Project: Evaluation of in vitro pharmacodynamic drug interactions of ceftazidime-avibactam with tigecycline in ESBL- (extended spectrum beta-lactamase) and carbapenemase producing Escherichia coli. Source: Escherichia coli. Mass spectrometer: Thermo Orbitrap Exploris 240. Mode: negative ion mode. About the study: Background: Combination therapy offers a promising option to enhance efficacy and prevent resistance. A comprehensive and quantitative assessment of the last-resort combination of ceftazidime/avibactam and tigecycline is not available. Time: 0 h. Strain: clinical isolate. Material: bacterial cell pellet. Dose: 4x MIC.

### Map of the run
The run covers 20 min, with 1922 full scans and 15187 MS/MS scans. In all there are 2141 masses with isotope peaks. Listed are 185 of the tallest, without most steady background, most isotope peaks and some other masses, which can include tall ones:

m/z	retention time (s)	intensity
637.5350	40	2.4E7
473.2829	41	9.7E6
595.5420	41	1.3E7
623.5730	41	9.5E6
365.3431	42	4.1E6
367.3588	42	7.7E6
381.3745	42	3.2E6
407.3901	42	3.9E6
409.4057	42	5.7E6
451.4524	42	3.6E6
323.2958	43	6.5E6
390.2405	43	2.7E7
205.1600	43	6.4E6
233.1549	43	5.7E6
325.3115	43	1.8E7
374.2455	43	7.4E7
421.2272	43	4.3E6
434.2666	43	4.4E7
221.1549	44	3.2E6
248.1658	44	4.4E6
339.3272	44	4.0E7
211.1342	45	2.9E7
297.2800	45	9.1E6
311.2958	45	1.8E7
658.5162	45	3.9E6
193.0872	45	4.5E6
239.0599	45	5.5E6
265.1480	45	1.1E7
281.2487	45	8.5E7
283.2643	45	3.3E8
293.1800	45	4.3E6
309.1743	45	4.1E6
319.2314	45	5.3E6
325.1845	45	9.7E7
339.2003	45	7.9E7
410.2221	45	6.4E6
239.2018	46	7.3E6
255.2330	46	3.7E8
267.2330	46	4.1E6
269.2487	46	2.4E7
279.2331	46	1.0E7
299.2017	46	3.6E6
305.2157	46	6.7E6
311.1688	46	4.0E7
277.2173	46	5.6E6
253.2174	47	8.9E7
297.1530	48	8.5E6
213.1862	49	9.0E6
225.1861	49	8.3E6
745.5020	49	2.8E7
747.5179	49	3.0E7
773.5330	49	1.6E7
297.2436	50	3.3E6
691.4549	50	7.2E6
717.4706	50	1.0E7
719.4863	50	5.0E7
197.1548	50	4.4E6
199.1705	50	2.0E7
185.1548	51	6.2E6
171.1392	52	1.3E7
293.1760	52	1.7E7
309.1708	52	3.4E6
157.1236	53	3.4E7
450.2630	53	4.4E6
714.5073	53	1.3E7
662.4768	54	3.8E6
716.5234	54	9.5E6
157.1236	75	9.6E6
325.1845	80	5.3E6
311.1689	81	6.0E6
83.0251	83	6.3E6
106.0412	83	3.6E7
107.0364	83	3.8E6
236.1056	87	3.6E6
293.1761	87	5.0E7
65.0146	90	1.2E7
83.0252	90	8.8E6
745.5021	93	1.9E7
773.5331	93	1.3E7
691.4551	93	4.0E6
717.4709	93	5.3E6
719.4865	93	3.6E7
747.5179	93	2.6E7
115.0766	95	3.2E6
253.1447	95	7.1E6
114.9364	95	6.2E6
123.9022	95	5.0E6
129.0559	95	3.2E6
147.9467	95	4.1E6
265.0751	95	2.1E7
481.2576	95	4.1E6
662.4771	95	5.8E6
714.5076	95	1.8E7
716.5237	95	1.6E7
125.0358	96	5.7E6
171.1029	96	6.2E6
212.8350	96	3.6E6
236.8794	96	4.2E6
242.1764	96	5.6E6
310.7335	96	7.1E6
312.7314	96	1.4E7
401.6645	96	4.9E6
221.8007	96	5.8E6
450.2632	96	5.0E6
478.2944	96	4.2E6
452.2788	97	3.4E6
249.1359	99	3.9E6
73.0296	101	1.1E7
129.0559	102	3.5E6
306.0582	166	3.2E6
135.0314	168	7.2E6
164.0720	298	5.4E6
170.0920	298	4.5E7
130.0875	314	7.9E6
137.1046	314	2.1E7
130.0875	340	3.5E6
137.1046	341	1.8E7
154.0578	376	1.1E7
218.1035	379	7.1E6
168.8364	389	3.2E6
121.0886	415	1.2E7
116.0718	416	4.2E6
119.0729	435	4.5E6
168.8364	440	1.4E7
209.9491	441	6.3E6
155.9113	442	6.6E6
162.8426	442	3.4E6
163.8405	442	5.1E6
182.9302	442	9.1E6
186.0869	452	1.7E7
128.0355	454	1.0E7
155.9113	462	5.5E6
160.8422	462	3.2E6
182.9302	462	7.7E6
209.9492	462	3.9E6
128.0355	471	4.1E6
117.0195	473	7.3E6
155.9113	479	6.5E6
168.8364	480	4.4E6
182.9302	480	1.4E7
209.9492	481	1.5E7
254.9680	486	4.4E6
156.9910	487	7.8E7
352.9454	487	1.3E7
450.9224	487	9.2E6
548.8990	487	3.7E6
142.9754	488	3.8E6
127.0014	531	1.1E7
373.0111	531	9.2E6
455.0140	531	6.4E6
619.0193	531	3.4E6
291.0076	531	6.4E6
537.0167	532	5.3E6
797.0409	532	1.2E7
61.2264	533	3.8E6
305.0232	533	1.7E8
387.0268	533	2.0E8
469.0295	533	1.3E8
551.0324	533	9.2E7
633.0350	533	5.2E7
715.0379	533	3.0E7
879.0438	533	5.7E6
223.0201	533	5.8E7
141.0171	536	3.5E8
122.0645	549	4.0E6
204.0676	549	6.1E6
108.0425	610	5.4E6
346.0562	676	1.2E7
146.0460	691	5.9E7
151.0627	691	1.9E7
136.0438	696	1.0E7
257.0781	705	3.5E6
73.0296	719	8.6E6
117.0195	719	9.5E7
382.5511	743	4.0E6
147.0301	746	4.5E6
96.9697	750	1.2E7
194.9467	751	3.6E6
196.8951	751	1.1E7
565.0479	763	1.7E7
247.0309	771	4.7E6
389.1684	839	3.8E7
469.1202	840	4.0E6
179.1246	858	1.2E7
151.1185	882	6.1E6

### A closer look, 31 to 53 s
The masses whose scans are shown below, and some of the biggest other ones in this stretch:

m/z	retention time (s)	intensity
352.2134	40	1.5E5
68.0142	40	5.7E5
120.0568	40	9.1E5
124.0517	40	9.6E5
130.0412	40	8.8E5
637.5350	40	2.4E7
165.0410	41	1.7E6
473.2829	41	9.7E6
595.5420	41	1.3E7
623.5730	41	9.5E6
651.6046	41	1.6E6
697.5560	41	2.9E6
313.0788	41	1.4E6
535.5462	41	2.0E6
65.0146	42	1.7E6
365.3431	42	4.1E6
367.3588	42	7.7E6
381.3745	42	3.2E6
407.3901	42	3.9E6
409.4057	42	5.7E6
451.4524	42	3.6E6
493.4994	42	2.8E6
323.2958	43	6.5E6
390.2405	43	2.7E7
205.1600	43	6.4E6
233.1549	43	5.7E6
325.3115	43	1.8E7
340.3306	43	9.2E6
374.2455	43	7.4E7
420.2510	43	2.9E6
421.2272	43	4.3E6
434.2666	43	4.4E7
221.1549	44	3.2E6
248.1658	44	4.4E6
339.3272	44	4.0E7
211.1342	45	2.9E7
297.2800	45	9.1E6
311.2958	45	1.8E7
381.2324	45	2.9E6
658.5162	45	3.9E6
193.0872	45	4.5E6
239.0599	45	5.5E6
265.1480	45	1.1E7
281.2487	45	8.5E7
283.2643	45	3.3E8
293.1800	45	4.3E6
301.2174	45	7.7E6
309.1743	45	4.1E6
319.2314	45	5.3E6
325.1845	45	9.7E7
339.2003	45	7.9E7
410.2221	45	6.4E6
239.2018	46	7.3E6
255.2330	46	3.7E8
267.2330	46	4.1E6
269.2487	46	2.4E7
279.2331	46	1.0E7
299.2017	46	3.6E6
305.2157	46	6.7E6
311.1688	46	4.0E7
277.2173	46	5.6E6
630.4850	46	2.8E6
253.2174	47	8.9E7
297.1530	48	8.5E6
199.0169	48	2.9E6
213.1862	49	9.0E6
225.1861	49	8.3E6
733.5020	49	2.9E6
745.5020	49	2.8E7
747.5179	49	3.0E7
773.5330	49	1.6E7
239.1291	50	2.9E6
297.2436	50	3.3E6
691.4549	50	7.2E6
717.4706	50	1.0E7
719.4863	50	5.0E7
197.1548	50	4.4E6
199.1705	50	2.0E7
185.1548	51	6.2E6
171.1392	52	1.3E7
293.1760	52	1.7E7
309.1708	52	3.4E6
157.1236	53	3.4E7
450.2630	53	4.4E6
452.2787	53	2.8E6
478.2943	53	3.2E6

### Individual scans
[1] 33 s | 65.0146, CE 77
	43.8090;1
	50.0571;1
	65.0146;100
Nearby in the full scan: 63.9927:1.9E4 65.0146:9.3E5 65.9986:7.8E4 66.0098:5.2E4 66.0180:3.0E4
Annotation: Ion formula C3HN2-; adduct and structure open. This scan alone may not settle the call.

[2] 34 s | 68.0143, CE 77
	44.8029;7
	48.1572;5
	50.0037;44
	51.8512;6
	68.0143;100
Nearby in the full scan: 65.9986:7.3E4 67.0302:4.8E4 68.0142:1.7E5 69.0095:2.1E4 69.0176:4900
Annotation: Ion C3H2NO-, likely [M-H]- of C3H3NO; structure open. This scan alone may not settle the call. Estimated probability 0.85.
Peak assignments:
- 68.0143: C3H2NO- (precursor)
- 50.0037: C3N- loss of H2O

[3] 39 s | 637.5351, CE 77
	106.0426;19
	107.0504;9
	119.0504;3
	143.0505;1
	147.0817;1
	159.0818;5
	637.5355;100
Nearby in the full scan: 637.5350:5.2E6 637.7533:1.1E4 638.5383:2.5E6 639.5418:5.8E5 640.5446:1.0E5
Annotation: Likely 2-octaprenylphenol, CC(C)=CCCC(C)=CCCC(C)=CCCC(C)=CCCC(C)=CCCC(C)=CCCC(C)=CCCC(C)=CCc1ccccc1O (C46H70O, [M-H]-). Estimated probability 0.72.
Structure candidates for C46H70O [M-H]-, most likely first:
- 2-octaprenylphenol, CC(C)=CCCC(C)=CCCC(C)=CCCC(C)=CCCC(C)=CCCC(C)=CCCC(C)=CCCC(C)=CCc1ccccc1O, p=72%
- none of these, p=28%
Peak assignments:
- 637.5355: C46H69O- (precursor)
- 159.0818: C11H11O-
- 147.0817: C10H11O-
- 143.0505: C10H7O-
- 119.0504: C8H7O-
- 107.0504: C7H7O-
- 106.0426: C7H6O-•

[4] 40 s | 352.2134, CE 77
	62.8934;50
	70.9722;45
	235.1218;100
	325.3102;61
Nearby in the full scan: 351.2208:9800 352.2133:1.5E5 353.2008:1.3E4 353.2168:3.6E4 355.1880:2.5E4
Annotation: Ion formula probably C19H30NO5-. This scan alone may not settle the call.

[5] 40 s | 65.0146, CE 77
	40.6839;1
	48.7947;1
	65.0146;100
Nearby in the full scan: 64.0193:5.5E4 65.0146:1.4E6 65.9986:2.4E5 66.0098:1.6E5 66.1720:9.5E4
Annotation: Ion formula C3HN2-; adduct and structure open. This ion alone may not settle the call.

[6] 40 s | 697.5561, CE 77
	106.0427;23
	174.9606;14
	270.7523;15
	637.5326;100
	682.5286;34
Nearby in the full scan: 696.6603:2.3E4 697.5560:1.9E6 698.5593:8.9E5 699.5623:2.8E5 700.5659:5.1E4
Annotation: Ion formula probably C48H73O3-. This ion alone may not settle the call.

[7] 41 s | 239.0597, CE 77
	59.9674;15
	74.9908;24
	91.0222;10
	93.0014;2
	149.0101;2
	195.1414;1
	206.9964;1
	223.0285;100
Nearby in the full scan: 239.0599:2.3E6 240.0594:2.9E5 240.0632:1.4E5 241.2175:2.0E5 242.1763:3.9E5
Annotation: Formula only (level 4): C8H16O6S, [M-H]-.
Peak assignments:
- 223.0285: C7H11O6S- loss of CH4
- 91.0222: C3H7OS-
- 74.9908: C2H3OS-

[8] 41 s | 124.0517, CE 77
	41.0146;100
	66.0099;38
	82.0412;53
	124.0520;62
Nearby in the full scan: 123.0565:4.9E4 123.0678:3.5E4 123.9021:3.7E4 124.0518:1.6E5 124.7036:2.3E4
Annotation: Ion C5H6N3O-, likely [M-H]- of C5H7N3O; structure open. Estimated probability 0.98.
Peak assignments:
- 124.0520: C5H6N3O- (precursor)
- 82.0412: C3H4N3- loss of C2H2O

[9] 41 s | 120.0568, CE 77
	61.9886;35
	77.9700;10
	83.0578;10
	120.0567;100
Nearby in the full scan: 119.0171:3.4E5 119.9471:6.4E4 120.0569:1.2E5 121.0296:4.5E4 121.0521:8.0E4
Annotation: Ion formula C6H6N3-; adduct and structure open. This scan alone may not settle the call.

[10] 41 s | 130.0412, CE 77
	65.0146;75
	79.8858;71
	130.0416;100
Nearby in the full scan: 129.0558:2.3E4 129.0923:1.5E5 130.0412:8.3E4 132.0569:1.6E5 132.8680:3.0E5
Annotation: Ion C7H4N3-, likely [M-H]- of C7H5N3; structure open. This scan alone may not settle the call. Estimated probability 0.92.
Structure candidates for C7H5N3 [M-H]-, most likely first:
- 2-methylprop-1-ene-1,1,3-tricarbonitrile, CC(CC#N)=C(C#N)C#N, p=44%
- 2-(1,3-dihydropyrrol-2-ylidene)propanedinitrile, N#CC(C#N)=C1CC=CN1, p=7%
- but-2-ene-1,1,4-tricarbonitrile, N#CCC=CC(C#N)C#N, p=5%
- none of these, p=44%
Peak assignments:
- 130.0416: C7H4N3- (precursor)
- 65.0146: C3HN2- loss of C4H3N

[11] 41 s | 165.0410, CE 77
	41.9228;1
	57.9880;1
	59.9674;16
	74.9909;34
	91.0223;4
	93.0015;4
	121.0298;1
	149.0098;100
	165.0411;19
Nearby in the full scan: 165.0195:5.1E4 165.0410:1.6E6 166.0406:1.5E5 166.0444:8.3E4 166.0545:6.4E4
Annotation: Candidate ion formulas, none certain: C6H13OS2-, score 0.43.

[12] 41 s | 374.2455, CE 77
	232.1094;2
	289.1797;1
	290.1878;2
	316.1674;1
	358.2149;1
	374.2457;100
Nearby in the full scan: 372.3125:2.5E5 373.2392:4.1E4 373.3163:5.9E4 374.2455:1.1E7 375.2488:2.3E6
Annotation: [M-H]- of C21H33N3O3; best candidate, uncertain: CC(C)(C)C(=O)Nc1cc(NC(=O)C(C)(C)C)cc(NC(=O)C(C)(C)C)c1. Estimated probability 0.65.
Structure candidates for C21H33N3O3 [M-H]-, most likely first:
- CC(C)(C)C(=O)Nc1cc(NC(=O)C(C)(C)C)cc(NC(=O)C(C)(C)C)c1, p=65%
- CC(C)(C)C(=O)Nc1ccc(NC(=O)C(C)(C)C)c(NC(=O)C(C)(C)C)c1, p=3%
- none of these, p=32%
Peak assignments:
- 374.2457: C21H32N3O3- (precursor)
- 358.2149: C20H28N3O3- loss of CH4
- 316.1674: C17H22N3O3- loss of C4H10
- 290.1878: C16H24N3O2- loss of C5H8O
- 289.1797: C16H23N3O2-•
- 232.1094: C12H14N3O2-

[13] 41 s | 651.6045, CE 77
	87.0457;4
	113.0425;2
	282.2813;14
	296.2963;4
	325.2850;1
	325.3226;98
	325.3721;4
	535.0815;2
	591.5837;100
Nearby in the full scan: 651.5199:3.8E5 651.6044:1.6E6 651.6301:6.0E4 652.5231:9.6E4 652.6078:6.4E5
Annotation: Ion formula C40H79N2O4-; adduct and structure open. Estimated probability 1.00.
Peak assignments:
- 591.5837: C38H75N2O2- loss of C2H4O2
- 325.3226: C20H41N2O-
- 282.2813: C18H36NO-

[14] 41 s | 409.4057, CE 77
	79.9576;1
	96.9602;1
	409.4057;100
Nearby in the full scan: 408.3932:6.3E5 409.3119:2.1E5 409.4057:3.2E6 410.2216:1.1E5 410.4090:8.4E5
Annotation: Ion formula probably C27H53O2-.

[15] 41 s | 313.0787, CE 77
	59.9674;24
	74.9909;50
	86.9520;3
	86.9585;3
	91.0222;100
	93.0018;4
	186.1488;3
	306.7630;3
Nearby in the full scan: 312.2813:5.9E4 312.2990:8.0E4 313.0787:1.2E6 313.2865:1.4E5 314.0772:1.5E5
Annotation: Level 4: C11H22O6S2 | [M-H]-.
Peak assignments:
- 93.0018: C2H5O2S-
- 91.0222: C3H7OS-
- 74.9909: C2H3OS-

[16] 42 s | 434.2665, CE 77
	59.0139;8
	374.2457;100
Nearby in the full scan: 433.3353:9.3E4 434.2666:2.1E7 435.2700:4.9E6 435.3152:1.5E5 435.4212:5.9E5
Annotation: Ion C23H36N3O5-, likely [M+CH3COO]- of C21H33N3O3; structure open. Estimated probability 0.78.
Structure candidates for C21H33N3O3 [M+CH3COO]-, most likely first:
- CC(C)(C)C(=O)Nc1cc(NC(=O)C(C)(C)C)cc(NC(=O)C(C)(C)C)c1, p=49%
- N-[3,5-bis(3-methylbutanoylamino)phenyl]-3-methylbutanamide, CC(C)CC(=O)Nc1cc(NC(=O)CC(C)C)cc(NC(=O)CC(C)C)c1, p=4%
- none of these, p=47%
Peak assignments:
- 374.2457: C21H32N3O3- loss of C2H4O2
- 59.0139: C2H3O2-

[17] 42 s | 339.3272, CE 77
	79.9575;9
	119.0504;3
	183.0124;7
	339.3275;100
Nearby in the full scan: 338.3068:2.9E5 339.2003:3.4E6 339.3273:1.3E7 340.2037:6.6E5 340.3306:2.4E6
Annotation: Ion formula probably C22H43O2-. Possibly formed in the source.

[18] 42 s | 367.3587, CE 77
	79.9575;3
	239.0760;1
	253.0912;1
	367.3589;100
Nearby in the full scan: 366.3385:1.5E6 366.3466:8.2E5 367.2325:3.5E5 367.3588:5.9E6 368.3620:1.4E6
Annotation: Ion formula probably C24H47O2-.

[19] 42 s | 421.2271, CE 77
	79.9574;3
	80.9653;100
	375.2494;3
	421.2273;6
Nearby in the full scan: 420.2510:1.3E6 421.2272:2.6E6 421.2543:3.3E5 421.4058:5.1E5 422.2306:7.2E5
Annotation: [M-H]- of C20H38O7S; best candidate, uncertain: Docusate, CCCCC(CC)COC(=O)CC(C(=O)OCC(CC)CCCC)S(=O)(=O)O. Estimated probability 0.52. Class: Fatty Acyls.
Structure candidates for C20H38O7S [M-H]-, most likely first:
- Docusate, CCCCC(CC)COC(=O)CC(C(=O)OCC(CC)CCCC)S(=O)(=O)O, p=52%
- 1,4-dioctoxy-1,4-dioxobutane-2-sulfonic acid, CCCCCCCCOC(=O)CC(C(=O)OCCCCCCCC)S(=O)(=O)O, p=10%
- CC(COC(=O)CC(C(=O)OCC(C)CC(C)(C)C)S(=O)(=O)O)CC(C)(C)C, p=6%
- CCCC(C)C(CC)OC(=O)CC(C(=O)OC(CC)C(C)CCC)S(=O)(=O)O, p=5%
- none of these, p=27%
Peak assignments:
- 421.2273: C20H37O7S- (precursor)
- 80.9653: HO3S-

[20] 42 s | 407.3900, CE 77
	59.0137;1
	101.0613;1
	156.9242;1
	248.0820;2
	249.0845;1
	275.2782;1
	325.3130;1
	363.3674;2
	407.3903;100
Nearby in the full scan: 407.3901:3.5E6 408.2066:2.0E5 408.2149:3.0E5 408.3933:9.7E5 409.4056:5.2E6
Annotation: Ion formula C27H51O2-; adduct and structure open. This scan alone may not settle the call.

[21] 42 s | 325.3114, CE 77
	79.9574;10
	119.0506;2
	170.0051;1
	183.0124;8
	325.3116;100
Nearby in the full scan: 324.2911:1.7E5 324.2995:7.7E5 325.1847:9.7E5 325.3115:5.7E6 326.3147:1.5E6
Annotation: Ion formula probably C21H41O2-.

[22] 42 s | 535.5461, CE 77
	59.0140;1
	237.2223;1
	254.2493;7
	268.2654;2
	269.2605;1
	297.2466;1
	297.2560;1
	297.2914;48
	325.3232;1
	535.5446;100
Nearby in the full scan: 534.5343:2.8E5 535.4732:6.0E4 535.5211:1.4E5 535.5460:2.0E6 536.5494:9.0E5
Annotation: Ion formula probably C36H71O2-.

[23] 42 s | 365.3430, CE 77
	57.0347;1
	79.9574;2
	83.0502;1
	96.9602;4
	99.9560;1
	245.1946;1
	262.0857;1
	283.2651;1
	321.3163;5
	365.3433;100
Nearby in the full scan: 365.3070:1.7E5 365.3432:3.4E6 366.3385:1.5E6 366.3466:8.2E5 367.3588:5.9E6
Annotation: Ion C24H45O2-, likely [M-H]- of C24H46O2; structure open.

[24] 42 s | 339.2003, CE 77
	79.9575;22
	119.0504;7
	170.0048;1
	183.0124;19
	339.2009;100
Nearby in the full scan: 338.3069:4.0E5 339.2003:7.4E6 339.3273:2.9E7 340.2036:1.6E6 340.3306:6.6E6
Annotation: Reads as calcium adduct ion (CaC13H35N2O3S-). Estimated probability 0.50. The spectrum may be mixed.

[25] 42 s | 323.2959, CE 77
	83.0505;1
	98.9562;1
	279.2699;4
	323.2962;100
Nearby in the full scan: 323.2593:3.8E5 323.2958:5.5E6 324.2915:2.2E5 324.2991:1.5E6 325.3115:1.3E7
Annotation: A weak lead: FA 21:1, C21H40O2, [M-H]-. Estimated probability 0.50.
Peak assignments:
- 323.2962: C21H39O2- (precursor)
- 279.2699: C19H35O- loss of C2H4O
- 83.0505: C5H7O-

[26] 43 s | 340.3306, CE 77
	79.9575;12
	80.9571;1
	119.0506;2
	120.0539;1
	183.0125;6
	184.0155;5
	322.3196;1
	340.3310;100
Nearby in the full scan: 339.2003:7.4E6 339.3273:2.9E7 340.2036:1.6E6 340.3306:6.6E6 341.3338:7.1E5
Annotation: Ion formula probably C22H43O2-. The selected precursor is its M+1 isotope peak.

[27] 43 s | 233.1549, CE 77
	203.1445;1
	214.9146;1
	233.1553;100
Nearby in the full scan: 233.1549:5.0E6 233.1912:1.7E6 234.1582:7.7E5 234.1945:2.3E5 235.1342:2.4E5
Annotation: Ion C15H21O2-, likely [M-H]- of C15H22O2; structure open.

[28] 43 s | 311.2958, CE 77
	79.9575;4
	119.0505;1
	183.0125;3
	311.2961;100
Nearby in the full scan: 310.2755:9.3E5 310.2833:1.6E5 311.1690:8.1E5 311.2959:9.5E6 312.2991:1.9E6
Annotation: Ion C20H39O2-, likely [M-H]- of C20H40O2; structure open.

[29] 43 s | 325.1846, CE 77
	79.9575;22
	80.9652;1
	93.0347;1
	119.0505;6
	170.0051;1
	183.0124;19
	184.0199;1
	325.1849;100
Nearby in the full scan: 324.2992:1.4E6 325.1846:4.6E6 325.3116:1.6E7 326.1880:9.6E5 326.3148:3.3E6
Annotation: Ion C18H29O3S-, likely [M-H]- of C18H30O3S; structure open. Estimated probability 0.99. Class: Benzene and substituted derivatives.
Structure candidates for C18H30O3S [M-H]-, most likely first:
- 4-dodecan-3-ylbenzenesulfonic acid, CCCCCCCCCC(CC)c1ccc(S(=O)(=O)O)cc1, p=14%
- 2-dodecan-3-ylbenzenesulfonic acid, CCCCCCCCCC(CC)c1ccccc1S(=O)(=O)O, p=5%
- 4-dodecan-2-ylbenzenesulfonic acid, CCCCCCCCCCC(C)c1ccc(S(=O)(=O)O)cc1, p=5%
- none of these, p=76%
Peak assignments:
- 325.1849: C18H29O3S- (precursor)
- 183.0124: C8H7O3S-
- 119.0505: C8H7O-

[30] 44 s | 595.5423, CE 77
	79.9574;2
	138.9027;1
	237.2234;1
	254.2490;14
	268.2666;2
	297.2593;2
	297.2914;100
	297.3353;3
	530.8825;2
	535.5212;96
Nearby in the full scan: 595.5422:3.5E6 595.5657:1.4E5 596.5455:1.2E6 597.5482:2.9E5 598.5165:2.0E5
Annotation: Ion formula C36H71N2O4-; adduct and structure open. Estimated probability 1.00.
Peak assignments:
- 535.5212: C34H67N2O2- loss of C2H4O2
- 297.2914: C18H37N2O-
- 254.2490: C16H32NO-

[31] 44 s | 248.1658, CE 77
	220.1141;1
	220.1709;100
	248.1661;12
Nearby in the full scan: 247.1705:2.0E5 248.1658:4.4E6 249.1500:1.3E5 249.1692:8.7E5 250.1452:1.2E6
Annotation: Ion formula C15H22NO2-; adduct and structure open. Estimated probability 0.96.
Peak assignments:
- 248.1661: C15H22NO2- (precursor)
- 220.1709: C14H22NO- loss of CO

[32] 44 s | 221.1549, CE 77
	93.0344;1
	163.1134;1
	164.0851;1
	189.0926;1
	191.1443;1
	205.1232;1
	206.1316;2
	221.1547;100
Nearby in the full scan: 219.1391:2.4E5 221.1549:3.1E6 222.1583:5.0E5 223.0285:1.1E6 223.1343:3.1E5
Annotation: Ion formula C14H21O2-; adduct and structure open. Possibly formed in the source. Estimated probability 1.00.
Peak assignments:
- 221.1547: C14H21O2- (precursor)
- 206.1316: C13H18O2-•
- 205.1232: C13H17O2- loss of CH4
- 191.1443: C13H19O- loss of CH2O
- 164.0851: C10H12O2-•
- 163.1134: C11H15O- loss of C3H6O
- 93.0344: C6H5O-

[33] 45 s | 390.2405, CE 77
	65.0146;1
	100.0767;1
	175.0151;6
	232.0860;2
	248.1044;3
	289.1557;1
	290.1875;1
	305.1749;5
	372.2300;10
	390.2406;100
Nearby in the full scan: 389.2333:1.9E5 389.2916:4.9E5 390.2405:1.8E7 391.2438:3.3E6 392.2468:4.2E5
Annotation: Ion C21H32N3O4-, likely [M-H]- of C21H33N3O4; structure open. Estimated probability 0.91.
Structure candidates for C21H33N3O4 [M-H]-, most likely first:
- CC(C)(C)C(=O)Nc1cc(NC(=O)C(C)(C)C)c(O)c(NC(=O)C(C)(C)C)c1 (in silico), p=14%
- CC(C)(C)NC(=O)c1cc(NC(=O)C(C)(C)C)c(O)c(NC(=O)C(C)(C)C)c1, p=6%
- CC(C)(C)NC(=O)c1cc(NC(=O)C(C)(C)C)cc(NC(=O)C(C)(C)C)c1O, p=3%
- none of these, p=77%
Peak assignments:
- 390.2406: C21H32N3O4- (precursor)
- 372.2300: C21H30N3O3- loss of H2O
- 305.1749: C16H23N3O3-•
- 290.1875: C16H24N3O2-
- 289.1557: C16H21N2O3-
- 248.1044: C12H14N3O3-
- 232.0860: C12H12N2O3-•
- 100.0767: C5H10NO-
- 65.0146: C3HN2-

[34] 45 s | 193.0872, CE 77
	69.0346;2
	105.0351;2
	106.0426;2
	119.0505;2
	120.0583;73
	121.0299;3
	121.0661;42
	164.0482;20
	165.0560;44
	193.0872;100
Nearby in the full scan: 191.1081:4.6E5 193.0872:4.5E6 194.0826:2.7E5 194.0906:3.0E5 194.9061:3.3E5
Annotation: Ion C11H13O3-, likely [M-H]- of C11H14O3; structure open. Estimated probability 0.99.
Peak assignments:
- 193.0872: C11H13O3- (precursor)
- 165.0560: C9H9O3- loss of C2H4
- 164.0482: C9H8O3-•
- 121.0661: C8H9O- loss of C3H4O2
- 120.0583: C8H8O-•

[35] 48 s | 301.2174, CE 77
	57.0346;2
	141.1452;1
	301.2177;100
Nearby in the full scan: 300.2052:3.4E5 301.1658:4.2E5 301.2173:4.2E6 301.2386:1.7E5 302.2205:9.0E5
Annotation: Ion formula C20H29O2-; adduct and structure open. This scan alone may not settle the call. Estimated probability 0.93.
Peak assignments:
- 301.2177: C20H29O2- (precursor)
- 57.0346: C3H5O-

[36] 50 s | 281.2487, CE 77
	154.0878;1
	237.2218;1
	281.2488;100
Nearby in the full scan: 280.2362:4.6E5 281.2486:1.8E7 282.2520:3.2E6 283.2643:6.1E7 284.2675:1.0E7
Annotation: Ion formula C18H33O2-; adduct and structure open. Possibly formed in the source. Estimated probability 0.97.
Peak assignments:
- 281.2488: C18H33O2- (precursor)
- 237.2218: C16H29O- loss of C2H4O

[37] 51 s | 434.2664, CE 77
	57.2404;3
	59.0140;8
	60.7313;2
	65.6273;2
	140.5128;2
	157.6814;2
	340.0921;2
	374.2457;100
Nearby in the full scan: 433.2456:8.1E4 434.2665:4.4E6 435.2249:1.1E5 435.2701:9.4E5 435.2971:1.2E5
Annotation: Ion formula probably C23H36N3O5-. Estimated probability 0.89.
Peak assignments:
- 374.2457: C21H32N3O3- loss of C2H4O2
- 59.0140: C2H3O2-

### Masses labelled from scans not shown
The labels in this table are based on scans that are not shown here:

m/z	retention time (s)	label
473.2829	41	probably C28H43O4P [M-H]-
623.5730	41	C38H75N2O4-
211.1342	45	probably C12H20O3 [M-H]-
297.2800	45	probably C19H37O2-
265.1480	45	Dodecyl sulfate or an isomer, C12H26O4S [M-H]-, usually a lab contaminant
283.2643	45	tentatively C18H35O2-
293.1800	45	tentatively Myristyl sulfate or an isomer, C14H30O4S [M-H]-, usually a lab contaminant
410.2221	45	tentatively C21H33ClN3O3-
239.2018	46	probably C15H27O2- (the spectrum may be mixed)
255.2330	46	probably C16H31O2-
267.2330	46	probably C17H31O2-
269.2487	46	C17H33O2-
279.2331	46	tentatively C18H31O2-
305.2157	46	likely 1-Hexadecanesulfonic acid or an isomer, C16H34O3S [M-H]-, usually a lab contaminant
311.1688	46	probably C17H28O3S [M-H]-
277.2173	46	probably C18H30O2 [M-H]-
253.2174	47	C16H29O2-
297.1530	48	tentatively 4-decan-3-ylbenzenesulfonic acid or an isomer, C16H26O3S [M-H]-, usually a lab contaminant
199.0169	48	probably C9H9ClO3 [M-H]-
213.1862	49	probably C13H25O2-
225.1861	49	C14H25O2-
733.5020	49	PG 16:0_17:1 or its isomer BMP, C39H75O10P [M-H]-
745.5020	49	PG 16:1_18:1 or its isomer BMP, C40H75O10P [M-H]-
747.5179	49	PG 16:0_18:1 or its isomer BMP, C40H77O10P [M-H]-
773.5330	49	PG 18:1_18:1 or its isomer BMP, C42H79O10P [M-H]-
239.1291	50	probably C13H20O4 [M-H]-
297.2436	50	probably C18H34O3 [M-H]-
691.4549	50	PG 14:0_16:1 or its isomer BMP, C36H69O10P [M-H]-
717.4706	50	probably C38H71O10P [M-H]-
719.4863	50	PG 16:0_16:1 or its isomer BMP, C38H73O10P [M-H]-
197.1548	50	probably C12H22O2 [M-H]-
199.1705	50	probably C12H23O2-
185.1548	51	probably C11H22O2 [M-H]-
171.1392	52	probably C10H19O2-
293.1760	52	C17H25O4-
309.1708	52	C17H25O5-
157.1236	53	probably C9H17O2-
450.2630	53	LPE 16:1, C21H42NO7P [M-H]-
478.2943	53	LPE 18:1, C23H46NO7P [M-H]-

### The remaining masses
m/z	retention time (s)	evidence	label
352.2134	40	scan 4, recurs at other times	tentatively C19H30NO5- (perhaps background, or a peak's tail)
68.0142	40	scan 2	probably C3H3NO [M-H]-
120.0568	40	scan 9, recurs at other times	probably C6H6N3- (perhaps background, or a peak's tail)
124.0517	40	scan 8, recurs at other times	probably C5H7N3O [M-H]- (perhaps background, or a peak's tail)
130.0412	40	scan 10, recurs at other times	probably C7H5N3 [M-H]- (perhaps background, or a peak's tail)
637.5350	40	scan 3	likely 2-octaprenylphenol, C46H70O [M-H]-
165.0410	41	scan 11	not assigned
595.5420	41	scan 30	C36H71N2O4-
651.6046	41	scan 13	C40H79N2O4-
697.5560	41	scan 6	tentatively C48H73O3-
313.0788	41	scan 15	probably C11H22O6S2 [M-H]-
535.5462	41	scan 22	tentatively C36H71O2-
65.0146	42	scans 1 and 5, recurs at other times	probably C3HN2- (perhaps background, or a peak's tail)
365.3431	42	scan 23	probably C24H46O2 [M-H]-
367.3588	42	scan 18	tentatively C24H47O2-
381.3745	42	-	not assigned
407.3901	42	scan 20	probably C27H51O2-
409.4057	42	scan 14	tentatively C27H53O2-
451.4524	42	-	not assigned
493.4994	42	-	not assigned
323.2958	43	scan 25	tentatively FA 21:1, C21H40O2 [M-H]-
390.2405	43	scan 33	probably C21H33N3O4 [M-H]-
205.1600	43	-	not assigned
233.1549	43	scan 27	probably C15H22O2 [M-H]-
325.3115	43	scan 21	tentatively C21H41O2-
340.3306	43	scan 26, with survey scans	probably an isotope peak of 339.3272
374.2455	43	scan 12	tentatively CC(C)(C)C(=O)Nc1cc(NC(=O)C(C)(C)C)cc(NC(=O)C(C)(C)C)c1, C21H33N3O3 [M-H]-, usually a lab contaminant
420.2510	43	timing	probably [M+HCOO]- of the molecule that gives 374.2455 (C21H33N3O3), usually a lab contaminant
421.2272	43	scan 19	tentatively Docusate, C20H38O7S [M-H]-, usually a lab contaminant
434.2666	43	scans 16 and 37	probably C21H33N3O3 [M+CH3COO]-
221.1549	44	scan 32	C14H21O2-
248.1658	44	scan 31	C15H22NO2-
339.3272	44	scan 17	tentatively C22H43O2-
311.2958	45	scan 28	probably C20H40O2 [M-H]-
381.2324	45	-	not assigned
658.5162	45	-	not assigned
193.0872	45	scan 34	probably C11H14O3 [M-H]-
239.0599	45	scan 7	probably C8H16O6S [M-H]-
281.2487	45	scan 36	C18H33O2-
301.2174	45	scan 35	probably C20H29O2-
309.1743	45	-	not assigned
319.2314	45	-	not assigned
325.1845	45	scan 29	probably C18H30O3S [M-H]-
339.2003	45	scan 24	probably a calcium adduct ion
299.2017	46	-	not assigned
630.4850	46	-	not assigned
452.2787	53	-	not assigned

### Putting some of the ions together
- At 43 s, 2 masses probably come from one molecule, tentatively CC(C)(C)C(=O)Nc1cc(NC(=O)C(C)(C)C)cc(NC(=O)C(C)(C)C)c1 (C21H33N3O3), usually a lab contaminant: 374.2455 [M-H]- and 420.2510 [M+HCOO]-.